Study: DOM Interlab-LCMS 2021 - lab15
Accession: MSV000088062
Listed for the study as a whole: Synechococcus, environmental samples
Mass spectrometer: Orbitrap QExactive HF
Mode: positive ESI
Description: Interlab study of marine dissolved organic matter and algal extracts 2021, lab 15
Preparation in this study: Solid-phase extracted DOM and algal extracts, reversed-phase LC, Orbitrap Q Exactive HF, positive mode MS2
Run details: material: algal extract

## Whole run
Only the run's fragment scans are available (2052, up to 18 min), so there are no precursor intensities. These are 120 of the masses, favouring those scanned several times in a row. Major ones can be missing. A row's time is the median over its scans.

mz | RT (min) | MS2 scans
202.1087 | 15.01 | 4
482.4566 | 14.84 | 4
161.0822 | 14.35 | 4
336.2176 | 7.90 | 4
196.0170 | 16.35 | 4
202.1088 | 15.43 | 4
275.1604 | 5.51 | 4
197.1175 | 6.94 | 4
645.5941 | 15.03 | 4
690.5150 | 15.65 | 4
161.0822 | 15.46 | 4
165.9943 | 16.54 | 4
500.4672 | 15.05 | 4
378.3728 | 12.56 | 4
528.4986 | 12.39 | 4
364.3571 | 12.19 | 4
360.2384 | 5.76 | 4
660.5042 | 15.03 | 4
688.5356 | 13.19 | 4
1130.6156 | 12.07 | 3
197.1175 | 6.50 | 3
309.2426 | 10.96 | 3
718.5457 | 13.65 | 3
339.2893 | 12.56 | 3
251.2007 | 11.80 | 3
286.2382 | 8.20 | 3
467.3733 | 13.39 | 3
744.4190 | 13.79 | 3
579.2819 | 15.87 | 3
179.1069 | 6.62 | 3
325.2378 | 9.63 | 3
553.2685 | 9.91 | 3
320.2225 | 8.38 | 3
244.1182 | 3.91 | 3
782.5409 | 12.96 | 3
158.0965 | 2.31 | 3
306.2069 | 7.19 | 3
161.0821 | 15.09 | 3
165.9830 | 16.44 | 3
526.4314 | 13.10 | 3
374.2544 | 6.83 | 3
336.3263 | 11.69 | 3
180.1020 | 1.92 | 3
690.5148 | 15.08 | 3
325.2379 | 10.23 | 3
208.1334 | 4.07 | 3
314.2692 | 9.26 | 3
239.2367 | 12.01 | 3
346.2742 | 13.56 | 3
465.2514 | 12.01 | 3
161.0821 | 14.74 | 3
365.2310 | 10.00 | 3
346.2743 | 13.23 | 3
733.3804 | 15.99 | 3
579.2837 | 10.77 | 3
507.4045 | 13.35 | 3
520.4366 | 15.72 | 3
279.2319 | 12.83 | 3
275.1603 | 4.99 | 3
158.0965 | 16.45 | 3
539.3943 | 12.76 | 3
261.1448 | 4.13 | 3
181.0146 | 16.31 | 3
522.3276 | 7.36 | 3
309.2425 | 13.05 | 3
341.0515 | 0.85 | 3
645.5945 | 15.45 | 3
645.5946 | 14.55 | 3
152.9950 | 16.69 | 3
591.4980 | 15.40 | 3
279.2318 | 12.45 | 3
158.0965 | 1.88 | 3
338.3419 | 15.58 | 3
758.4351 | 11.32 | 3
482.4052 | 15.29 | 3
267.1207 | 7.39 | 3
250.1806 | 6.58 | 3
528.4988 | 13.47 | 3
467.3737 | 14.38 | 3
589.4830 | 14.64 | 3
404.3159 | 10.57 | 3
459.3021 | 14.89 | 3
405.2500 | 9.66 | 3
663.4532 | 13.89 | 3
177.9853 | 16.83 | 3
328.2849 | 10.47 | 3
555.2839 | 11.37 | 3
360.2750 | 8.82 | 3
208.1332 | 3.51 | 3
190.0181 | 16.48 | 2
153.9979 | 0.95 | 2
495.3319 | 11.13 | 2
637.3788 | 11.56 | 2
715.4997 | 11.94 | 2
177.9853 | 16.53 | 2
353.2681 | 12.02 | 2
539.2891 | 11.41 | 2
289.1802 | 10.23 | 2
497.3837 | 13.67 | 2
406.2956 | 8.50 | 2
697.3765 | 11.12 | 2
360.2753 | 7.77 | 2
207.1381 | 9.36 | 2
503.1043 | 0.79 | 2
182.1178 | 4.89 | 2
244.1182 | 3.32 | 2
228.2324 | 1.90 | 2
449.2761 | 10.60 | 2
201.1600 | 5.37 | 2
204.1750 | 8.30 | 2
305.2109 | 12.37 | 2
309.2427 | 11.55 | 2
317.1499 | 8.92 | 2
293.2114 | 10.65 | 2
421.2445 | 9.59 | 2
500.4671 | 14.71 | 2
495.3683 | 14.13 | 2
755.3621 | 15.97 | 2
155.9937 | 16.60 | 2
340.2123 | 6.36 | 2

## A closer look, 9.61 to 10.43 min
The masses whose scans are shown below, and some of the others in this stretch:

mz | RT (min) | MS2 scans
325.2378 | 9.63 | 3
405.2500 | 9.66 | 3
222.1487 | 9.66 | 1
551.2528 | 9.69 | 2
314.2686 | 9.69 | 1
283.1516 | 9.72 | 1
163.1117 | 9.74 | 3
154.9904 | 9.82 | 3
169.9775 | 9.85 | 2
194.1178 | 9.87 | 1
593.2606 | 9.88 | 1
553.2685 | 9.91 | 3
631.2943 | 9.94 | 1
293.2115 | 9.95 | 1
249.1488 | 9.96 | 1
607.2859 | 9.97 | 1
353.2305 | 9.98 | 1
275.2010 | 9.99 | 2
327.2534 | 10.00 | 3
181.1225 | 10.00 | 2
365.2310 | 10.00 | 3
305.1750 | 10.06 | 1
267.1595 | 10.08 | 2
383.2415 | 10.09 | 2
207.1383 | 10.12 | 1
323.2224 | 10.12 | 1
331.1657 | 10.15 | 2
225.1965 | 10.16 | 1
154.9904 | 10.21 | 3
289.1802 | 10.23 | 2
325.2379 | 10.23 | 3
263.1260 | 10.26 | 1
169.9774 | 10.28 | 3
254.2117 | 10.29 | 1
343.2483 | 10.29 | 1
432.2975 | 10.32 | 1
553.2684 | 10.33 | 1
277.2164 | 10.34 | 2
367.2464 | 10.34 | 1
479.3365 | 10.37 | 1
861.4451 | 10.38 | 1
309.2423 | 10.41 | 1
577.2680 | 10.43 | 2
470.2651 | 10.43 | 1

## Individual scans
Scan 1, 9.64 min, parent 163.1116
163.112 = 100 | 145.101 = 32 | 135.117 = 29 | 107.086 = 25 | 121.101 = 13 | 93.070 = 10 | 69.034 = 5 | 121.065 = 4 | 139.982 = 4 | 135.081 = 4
The ion is C11H15O+. (p = 1.00).
Peaks: 163.112 C11H15O+ precursor; 145.101 C11H13+ loss of H2O; 135.117 C10H15+ loss of CO; 135.081 C9H11O+ loss of C2H4; 121.101 C9H13+ loss of C2H2O; 121.065 C8H9O+ loss of C3H6; 107.086 C8H11+ loss of C3H4O; 93.070 C7H9+ loss of C4H6O; 69.034 C4H5O+ loss of C7H10

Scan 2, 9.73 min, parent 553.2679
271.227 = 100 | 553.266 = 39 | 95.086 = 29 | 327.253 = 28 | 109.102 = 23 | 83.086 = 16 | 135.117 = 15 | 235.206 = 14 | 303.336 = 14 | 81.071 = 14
Small ions: 135.117 C10H15+, 109.102 C8H13+, 95.086 C7H11+, 83.086 C6H11+, 81.071 C6H9+.

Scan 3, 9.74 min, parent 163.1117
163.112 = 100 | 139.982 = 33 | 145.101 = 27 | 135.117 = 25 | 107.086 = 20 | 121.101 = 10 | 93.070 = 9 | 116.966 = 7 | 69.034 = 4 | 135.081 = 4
The ion is C11H15O+. (p = 1.00).
Peaks: 163.112 C11H15O+ precursor; 145.101 C11H13+ loss of H2O; 135.117 C10H15+ loss of CO; 135.081 C9H11O+ loss of C2H4; 121.101 C9H13+ loss of C2H2O; 107.086 C8H11+ loss of C3H4O; 93.070 C7H9+ loss of C4H6O; 69.034 C4H5O+ loss of C7H10

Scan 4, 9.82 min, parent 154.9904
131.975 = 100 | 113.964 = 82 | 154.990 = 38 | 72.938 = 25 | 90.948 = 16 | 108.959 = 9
Likely inorganic or metal-containing ion. (p = 0.80)

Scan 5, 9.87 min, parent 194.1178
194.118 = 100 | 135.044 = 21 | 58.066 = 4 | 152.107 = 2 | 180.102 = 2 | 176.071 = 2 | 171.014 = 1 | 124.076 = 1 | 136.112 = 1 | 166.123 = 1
Tentatively (4-carboxyphenyl)methyl-trimethylazanium, C[N+](C)(C)Cc1ccc(C(=O)O)cc1 or a related isomer (C11H16NO2, [M]+). (p = 0.52).
Ranked candidates for C11H16NO2 [M]+: (4-carboxyphenyl)methyl-trimethylazanium, C[N+](C)(C)Cc1ccc(C(=O)O)cc1: 0.34; (3-carboxyphenyl)methyl-trimethylazanium, C[N+](C)(C)Cc1cccc(C(=O)O)c1: 0.06; something else: 0.60
Peaks: 194.118 C11H16NO2+ precursor; 180.102 C10H14NO2+ loss of CH2; 152.107 C9H14NO+ loss of C2H2O; 135.044 C8H7O2+ loss of C3H9N; 58.066 C3H8N+

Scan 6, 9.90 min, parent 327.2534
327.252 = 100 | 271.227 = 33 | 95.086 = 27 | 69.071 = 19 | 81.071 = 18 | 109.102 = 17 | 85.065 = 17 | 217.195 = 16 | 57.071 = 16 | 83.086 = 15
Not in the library, but it fragments like MG 18:1 offset by -30.0470 = -C2H6. 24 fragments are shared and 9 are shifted. So [M+H]+ of C19H34O4. The link is tentative.
Peaks: 327.252 C19H35O4+ precursor; 217.195 C16H25+; 109.102 C8H13+; 95.086 C7H11+; 85.065 C5H9O+; 83.086 C6H11+; 81.071 C6H9+; 69.071 C5H9+; 57.071 C4H9+

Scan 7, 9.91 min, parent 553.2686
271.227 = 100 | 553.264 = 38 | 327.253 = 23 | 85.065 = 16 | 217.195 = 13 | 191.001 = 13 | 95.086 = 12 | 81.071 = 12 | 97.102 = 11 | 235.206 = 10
Small ions: 97.102 C7H13+, 95.086 C7H11+, 85.065 C5H9O+, 81.071 C6H9+.

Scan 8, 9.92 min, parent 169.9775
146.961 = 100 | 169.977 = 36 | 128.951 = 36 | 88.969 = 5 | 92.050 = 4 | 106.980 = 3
Likely inorganic or metal-containing ion. (p = 0.80)

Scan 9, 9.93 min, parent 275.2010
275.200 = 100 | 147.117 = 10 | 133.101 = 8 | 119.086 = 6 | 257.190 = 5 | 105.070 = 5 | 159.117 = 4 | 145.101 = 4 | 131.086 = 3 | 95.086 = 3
The ion is C18H27O2+. (p = 1.00). Likely class: Fatty Acyls.
Peaks: 275.200 C18H27O2+ precursor; 257.190 C18H25O+ loss of H2O; 159.117 C12H15+; 147.117 C11H15+; 145.101 C11H13+; 133.101 C10H13+; 131.086 C10H11+; 119.086 C9H11+; 105.070 C8H9+; 95.086 C7H11+

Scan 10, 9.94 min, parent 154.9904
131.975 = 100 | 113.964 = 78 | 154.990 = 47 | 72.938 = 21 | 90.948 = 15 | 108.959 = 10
Likely inorganic or metal-containing ion. (p = 0.80)

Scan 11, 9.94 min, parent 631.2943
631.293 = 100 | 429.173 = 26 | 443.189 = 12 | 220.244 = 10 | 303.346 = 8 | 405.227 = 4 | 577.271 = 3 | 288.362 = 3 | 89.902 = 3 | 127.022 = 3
Unassigned.

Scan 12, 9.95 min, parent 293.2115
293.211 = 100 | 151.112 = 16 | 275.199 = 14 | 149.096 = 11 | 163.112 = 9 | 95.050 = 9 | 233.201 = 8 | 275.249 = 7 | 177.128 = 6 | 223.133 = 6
The ion is C18H29O3+. (p = 1.00).
Peaks: 293.211 C18H29O3+ precursor; 223.133 C13H19O3+ loss of C5H10; 177.128 C12H17O+; 163.112 C11H15O+; 151.112 C10H15O+; 149.096 C10H13O+; 95.050 C6H7O+

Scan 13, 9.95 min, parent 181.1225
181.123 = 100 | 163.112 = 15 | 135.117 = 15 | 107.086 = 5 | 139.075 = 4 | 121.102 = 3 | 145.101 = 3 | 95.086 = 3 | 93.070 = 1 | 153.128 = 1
[M+H]+ of Dihydroactinidiolide (C11H16O2); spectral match. CC1(C)CCCC2(C)OC(=O)C=C12. Belongs to Organoheterocyclic compounds / Benzofurans.
Peaks: 181.123 C11H17O2+ precursor; 163.112 C11H15O+ loss of H2O; 153.128 C10H17O+ loss of CO; 145.101 C11H13+ loss of 2 H2O; 139.075 C8H11O2+ loss of C3H6; 135.117 C10H15+ loss of CH2O2; 121.102 C9H13+ loss of C2H4O2; 107.086 C8H11+ loss of C3H6O2; 95.086 C7H11+ loss of C4H6O2; 93.070 C7H9+ loss of C4H8O2

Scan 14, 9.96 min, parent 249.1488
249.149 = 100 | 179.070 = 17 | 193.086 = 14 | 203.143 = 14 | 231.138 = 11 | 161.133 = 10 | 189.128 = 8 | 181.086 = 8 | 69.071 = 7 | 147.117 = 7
The ion is C15H21O3+. (p = 1.00).
Peaks: 249.149 C15H21O3+ precursor; 231.138 C15H19O2+ loss of H2O; 203.143 C14H19O+ loss of CH2O2; 193.086 C11H13O3+ loss of C4H8; 189.128 C13H17O+ loss of C2H4O2; 181.086 C10H13O3+ loss of C5H8; 179.070 C10H11O3+ loss of C5H10; 161.133 C12H17+ loss of C3H4O3; 147.117 C11H15+; 69.071 C5H9+

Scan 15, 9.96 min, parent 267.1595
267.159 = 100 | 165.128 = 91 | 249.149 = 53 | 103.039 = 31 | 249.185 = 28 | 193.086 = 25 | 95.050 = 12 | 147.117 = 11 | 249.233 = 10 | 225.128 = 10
The ion is C15H23O4+. (p = 0.99).
Peaks: 267.159 C15H23O4+ precursor; 249.149 C15H21O3+ loss of H2O; 193.086 C11H13O3+ loss of C4H10O; 165.128 C11H17O+; 147.117 C11H15+; 103.039 C4H7O3+; 95.050 C6H7O+

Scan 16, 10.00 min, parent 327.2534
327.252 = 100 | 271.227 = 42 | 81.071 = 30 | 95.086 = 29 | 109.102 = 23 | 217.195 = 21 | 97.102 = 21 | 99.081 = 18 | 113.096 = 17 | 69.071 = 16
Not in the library, but it fragments like MG 18:1 offset by -30.0470 = -C2H6. (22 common, 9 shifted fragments) Likely C19H34O4, observed as [M+H]+. Treat the relationship as a lead only.
Peaks: 327.252 C19H35O4+ precursor; 217.195 C16H25+; 109.102 C8H13+; 99.081 C6H11O+; 97.102 C7H13+; 95.086 C7H11+; 81.071 C6H9+; 69.071 C5H9+

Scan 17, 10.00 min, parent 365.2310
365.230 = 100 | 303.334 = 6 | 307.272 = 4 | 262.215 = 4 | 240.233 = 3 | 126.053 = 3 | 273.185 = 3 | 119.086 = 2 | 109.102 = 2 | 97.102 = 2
Small ions: 119.086 C9H11+, 109.102 C8H13+, 97.102 C7H13+.

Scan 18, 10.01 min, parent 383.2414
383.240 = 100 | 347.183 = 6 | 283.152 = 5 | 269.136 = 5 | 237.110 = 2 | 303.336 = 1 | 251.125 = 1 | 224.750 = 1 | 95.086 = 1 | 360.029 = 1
Small ions: 95.086 C7H11+.

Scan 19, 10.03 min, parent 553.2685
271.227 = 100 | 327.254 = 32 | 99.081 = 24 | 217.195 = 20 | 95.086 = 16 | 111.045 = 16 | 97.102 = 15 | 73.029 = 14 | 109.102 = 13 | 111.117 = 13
Small ions: 111.117 C8H15+, 111.045 C6H7O2+, 109.102 C8H13+, 99.081 C6H11O+, 97.102 C7H13+, 95.086 C7H11+, 73.029 C3H5O2+.

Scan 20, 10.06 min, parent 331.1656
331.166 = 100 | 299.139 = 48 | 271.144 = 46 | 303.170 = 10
Ion C18H23N2O4+, likely [M+H]+ of C18H22N2O4; structure open. (p = 0.90).
Ranked candidates for C18H22N2O4 [M+H]+: CCC1=C(C)C(=O)NC1=Cc1[nH]c(C=O)c(CCC(=O)OC)c1C: 0.06; CCC1=C(C)C(=Cc2[nH]c(C=O)c(CCC(=O)OC)c2C)NC1=O: 0.04; something else: 0.90
Peaks: 331.166 C18H23N2O4+ precursor; 303.170 C17H23N2O3+ loss of CO; 299.139 C17H19N2O3+ loss of CH4O; 271.144 C16H19N2O2+ loss of C2H4O2

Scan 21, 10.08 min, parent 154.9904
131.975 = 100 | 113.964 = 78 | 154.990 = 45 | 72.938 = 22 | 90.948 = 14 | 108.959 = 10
Likely inorganic or metal-containing ion. (p = 0.80)

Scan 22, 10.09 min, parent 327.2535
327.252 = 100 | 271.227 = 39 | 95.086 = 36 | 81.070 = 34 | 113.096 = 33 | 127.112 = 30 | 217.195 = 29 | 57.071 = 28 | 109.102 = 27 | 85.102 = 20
Small ions: 127.112 C8H15O+, 113.096 C7H13O+, 109.102 C8H13+, 95.086 C7H11+, 85.102 C6H13+, 81.070 C6H9+, 57.071 C4H9+.

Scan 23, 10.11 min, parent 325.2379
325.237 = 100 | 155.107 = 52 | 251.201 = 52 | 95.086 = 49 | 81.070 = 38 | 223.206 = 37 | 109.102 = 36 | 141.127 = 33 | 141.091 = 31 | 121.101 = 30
A weak lead: MG 16:2;O, C19H34O5, [M+H-H2O]+. (p = 0.50).
Peaks: 325.237 C19H33O4+ precursor; 251.201 C16H27O2+ loss of C3H6O2; 223.206 C15H27O+; 155.107 C9H15O2+; 141.127 C9H17O+; 141.091 C8H13O2+; 121.101 C9H13+; 109.102 C8H13+; 95.086 C7H11+; 81.070 C6H9+

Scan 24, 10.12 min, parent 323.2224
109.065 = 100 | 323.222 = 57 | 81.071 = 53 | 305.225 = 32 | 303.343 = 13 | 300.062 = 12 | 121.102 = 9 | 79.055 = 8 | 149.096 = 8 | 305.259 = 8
The ion is C19H31O4+. (p = 0.99).
Ranked candidates for C19H30O4 [M+H]+: CCC1=C(C=CC(O)CCCCCCCC(=O)OC)CCC1=O: 0.06; CCC1C=CC(=O)C1C=CC(O)CCCCCCCC(=O)OC: 0.04; something else: 0.90
Peaks: 323.222 C19H31O4+ precursor; 149.096 C10H13O+; 121.102 C9H13+; 109.065 C7H9O+; 81.071 C6H9+; 79.055 C6H7+

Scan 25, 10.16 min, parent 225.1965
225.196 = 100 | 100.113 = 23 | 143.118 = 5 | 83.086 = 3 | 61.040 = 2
[M+H]+ of C13H24N2O: Dicyclohexylurea, O=C(NC1CCCCC1)NC1CCCCC1. (p = 0.97). Likely class: Organic carbonic acids and derivatives.
Ranked candidates for C13H24N2O [M+H]+: Dicyclohexylurea, O=C(NC1CCCCC1)NC1CCCCC1: 0.97; something else: 0.03
Peaks: 225.196 C13H25N2O+ precursor; 143.118 C7H15N2O+ from *NC(=O)NC1CCCCC1; 100.113 C6H14N+ from *NC1CCCCC1; 83.086 C6H11+ from *C1CCCCC1

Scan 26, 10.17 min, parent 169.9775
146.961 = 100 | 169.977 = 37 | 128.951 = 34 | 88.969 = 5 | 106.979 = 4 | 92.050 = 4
Likely inorganic or metal-containing ion. (p = 0.80)

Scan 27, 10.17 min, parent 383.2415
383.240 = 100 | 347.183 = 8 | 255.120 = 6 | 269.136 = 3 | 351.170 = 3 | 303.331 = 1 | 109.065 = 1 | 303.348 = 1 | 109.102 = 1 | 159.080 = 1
Small ions: 109.102 C8H13+, 109.065 C7H9O+.

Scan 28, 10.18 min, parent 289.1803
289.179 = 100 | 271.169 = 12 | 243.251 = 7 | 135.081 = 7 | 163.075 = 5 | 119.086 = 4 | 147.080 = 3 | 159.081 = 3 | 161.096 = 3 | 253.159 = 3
The ion is C18H25O3+. (p = 0.99).
Ranked candidates for C18H26O4 [M+H-H2O]+: CCC1C=CC(=O)C1C=CC(O)CC=CCCCCC(=O)O: 0.04; 11-(2-ethyl-3-oxocyclopenten-1-yl)-9-oxoundec-10-enoic acid, CCC1=C(C=CC(=O)CCCCCCCC(=O)O)CCC1=O: 0.04; something else: 0.92
Peaks: 289.179 C18H25O3+ precursor; 253.159 C18H21O+ loss of 2 H2O; 163.075 C10H11O2+; 161.096 C11H13O+; 159.081 C11H11O+; 147.080 C10H11O+; 135.081 C9H11O+; 119.086 C9H11+

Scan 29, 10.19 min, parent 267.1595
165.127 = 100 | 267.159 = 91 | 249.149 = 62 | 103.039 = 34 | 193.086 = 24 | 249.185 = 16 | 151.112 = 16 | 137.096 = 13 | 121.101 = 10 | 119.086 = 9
The ion is C15H23O4+. (p = 0.99).
Peaks: 267.159 C15H23O4+ precursor; 249.149 C15H21O3+ loss of H2O; 193.086 C11H13O3+ loss of C4H10O; 165.127 C11H17O+; 151.112 C10H15O+; 137.096 C9H13O+; 121.101 C9H13+; 119.086 C9H11+; 103.039 C4H7O3+

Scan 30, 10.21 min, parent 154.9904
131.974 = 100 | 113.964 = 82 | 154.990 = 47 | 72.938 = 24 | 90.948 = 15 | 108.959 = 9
Likely inorganic or metal-containing ion. (p = 0.80)

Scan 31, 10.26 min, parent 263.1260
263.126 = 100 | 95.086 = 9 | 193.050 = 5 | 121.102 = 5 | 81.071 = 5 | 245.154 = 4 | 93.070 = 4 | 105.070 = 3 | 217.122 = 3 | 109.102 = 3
Small ions: 121.102 C9H13+, 109.102 C8H13+, 105.070 C8H9+, 95.086 C7H11+, 93.070 C7H9+, 81.071 C6H9+.

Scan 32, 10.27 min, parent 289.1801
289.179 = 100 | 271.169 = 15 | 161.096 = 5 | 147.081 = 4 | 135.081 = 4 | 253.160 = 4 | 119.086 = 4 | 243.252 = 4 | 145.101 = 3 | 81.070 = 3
The ion is C18H25O3+. (p = 1.00).
Peaks: 289.179 C18H25O3+ precursor; 271.169 C18H23O2+ loss of H2O; 253.160 C18H21O+ loss of 2 H2O; 161.096 C11H13O+; 147.081 C10H11O+; 145.101 C11H13+; 135.081 C9H11O+; 119.086 C9H11+; 81.070 C6H9+

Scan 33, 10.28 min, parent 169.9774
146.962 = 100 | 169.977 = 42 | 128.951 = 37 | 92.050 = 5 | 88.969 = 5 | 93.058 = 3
Likely inorganic or metal-containing ion. (p = 0.80)

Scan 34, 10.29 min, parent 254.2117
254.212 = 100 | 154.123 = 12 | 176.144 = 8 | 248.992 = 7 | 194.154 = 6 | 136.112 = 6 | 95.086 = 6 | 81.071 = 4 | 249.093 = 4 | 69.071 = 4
The ion is C15H28NO2+. (p = 0.99).
Peaks: 254.212 C15H28NO2+ precursor; 194.154 C12H20NO+ loss of C3H8O; 176.144 C12H18N+; 154.123 C9H16NO+; 136.112 C9H14N+; 95.086 C7H11+; 81.071 C6H9+; 69.071 C5H9+

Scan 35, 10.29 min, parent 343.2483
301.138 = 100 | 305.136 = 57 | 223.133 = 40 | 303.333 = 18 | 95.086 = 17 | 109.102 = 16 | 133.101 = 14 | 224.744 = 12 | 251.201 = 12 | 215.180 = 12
Small ions: 133.101 C10H13+, 109.102 C8H13+, 95.086 C7H11+.

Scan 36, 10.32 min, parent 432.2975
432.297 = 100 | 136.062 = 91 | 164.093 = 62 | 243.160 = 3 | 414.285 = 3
Ion C23H38N5O3+, likely [M+H]+ of C23H37N5O3; structure open. (p = 0.88).
Ranked candidates for C23H37N5O3 [M+H]+: O=C(O)CCCCCCCCCCCCCCCCC(=O)Nc1ncnc2nc[nH]c12 (in silico): 0.14; 10-(6-aminopurin-9-yl)-8-oxooctadecanoic acid, CCCCCCCCC(CC(=O)CCCCCCC(=O)O)n1cnc2c(N)ncnc21: 0.11; 9-(6-aminopurin-9-yl)-8-oxooctadecanoic acid, CCCCCCCCCC(C(=O)CCCCCCC(=O)O)n1cnc2c(N)ncnc21: 0.07; something else: 0.68
Peaks: 432.297 C23H38N5O3+ precursor; 164.093 C7H10N5+; 136.062 C5H6N5+

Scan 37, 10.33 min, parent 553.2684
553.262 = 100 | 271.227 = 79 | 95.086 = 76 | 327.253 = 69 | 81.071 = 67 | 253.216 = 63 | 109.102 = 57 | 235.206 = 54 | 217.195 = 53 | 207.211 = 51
Small ions: 109.102 C8H13+, 95.086 C7H11+, 81.071 C6H9+. Candidate ion formulas, none certain: C25H45O11S+, score 0.08.

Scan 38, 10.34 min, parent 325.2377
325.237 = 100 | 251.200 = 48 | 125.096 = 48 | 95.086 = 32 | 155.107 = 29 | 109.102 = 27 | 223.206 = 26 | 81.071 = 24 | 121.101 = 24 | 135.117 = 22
The ion is C19H33O4+. (p = 0.99).
Peaks: 325.237 C19H33O4+ precursor; 223.206 C15H27O+; 155.107 C9H15O2+; 135.117 C10H15+; 125.096 C8H13O+; 121.101 C9H13+; 109.102 C8H13+; 95.086 C7H11+; 81.071 C6H9+

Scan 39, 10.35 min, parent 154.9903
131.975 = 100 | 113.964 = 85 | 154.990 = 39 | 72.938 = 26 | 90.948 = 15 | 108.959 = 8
Likely inorganic or metal-containing ion. (p = 0.80)

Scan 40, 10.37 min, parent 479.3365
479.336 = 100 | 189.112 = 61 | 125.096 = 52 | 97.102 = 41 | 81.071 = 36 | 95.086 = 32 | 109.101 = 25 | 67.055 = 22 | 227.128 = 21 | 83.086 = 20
The ion is C28H47O6+. (p = 0.96).
Peaks: 479.336 C28H47O6+ precursor; 227.128 C12H19O4+; 189.112 C9H17O4+; 125.096 C8H13O+; 109.101 C8H13+; 97.102 C7H13+; 95.086 C7H11+; 83.086 C6H11+; 81.071 C6H9+; 67.055 C5H7+

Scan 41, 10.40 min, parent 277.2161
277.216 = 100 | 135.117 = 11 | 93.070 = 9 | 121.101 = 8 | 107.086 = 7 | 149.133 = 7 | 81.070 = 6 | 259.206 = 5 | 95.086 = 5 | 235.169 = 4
The ion is C18H29O2+. (p = 1.00).
Peaks: 277.216 C18H29O2+ precursor; 259.206 C18H27O+ loss of H2O; 235.169 C15H23O2+ loss of C3H6; 149.133 C11H17+; 135.117 C10H15+; 121.101 C9H13+; 107.086 C8H11+; 95.086 C7H11+; 93.070 C7H9+; 81.070 C6H9+

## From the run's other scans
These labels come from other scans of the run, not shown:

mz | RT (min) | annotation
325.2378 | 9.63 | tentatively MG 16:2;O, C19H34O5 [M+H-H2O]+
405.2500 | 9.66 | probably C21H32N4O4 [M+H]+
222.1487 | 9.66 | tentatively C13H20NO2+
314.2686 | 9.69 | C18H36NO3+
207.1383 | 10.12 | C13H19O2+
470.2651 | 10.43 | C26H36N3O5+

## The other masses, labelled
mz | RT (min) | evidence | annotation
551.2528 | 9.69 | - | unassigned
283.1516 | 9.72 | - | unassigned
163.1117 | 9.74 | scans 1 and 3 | C11H15O+
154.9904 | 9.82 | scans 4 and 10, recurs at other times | probably an inorganic or metal-containing ion (perhaps background, or a peak's tail)
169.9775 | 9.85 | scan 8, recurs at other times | probably an inorganic or metal-containing ion (perhaps background, or a peak's tail)
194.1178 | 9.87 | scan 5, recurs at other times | tentatively (4-carboxyphenyl)methyl-trimethylazanium or an isomer, C11H16NO2 [M]+, usually a lab contaminant (perhaps background, or a peak's tail)
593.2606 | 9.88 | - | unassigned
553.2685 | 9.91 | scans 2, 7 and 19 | unassigned
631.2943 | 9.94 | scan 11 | unassigned
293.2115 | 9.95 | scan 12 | C18H29O3+
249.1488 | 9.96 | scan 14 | C15H21O3+
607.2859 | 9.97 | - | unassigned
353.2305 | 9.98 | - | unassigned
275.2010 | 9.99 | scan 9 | C18H27O2+
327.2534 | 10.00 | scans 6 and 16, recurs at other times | probably C19H34O4 [M+H]+ (perhaps background, or a peak's tail)
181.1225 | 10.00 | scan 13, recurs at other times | putatively Dihydroactinidiolide, C11H16O2 [M+H]+ (perhaps background, or a peak's tail)
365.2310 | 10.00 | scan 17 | unassigned
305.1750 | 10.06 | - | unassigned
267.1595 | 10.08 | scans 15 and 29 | C15H23O4+
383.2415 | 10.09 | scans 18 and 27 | unassigned
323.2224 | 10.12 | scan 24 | C19H31O4+
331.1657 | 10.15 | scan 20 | probably C18H22N2O4 [M+H]+
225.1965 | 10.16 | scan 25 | Dicyclohexylurea, C13H24N2O [M+H]+, usually a lab contaminant
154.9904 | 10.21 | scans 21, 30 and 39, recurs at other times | probably an inorganic or metal-containing ion (perhaps background, or a peak's tail)
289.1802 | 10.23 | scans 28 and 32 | C18H25O3+
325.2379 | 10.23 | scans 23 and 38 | tentatively MG 16:2;O, C19H34O5 [M+H-H2O]+
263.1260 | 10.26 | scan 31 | unassigned
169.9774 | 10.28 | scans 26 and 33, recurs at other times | probably an inorganic or metal-containing ion (perhaps background, or a peak's tail)
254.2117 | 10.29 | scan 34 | C15H28NO2+
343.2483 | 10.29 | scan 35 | unassigned
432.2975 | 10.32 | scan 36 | probably C23H37N5O3 [M+H]+
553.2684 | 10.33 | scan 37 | unassigned
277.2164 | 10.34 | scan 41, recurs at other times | C18H29O2+ (perhaps background, or a peak's tail)
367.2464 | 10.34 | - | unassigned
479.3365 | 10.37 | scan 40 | C28H47O6+
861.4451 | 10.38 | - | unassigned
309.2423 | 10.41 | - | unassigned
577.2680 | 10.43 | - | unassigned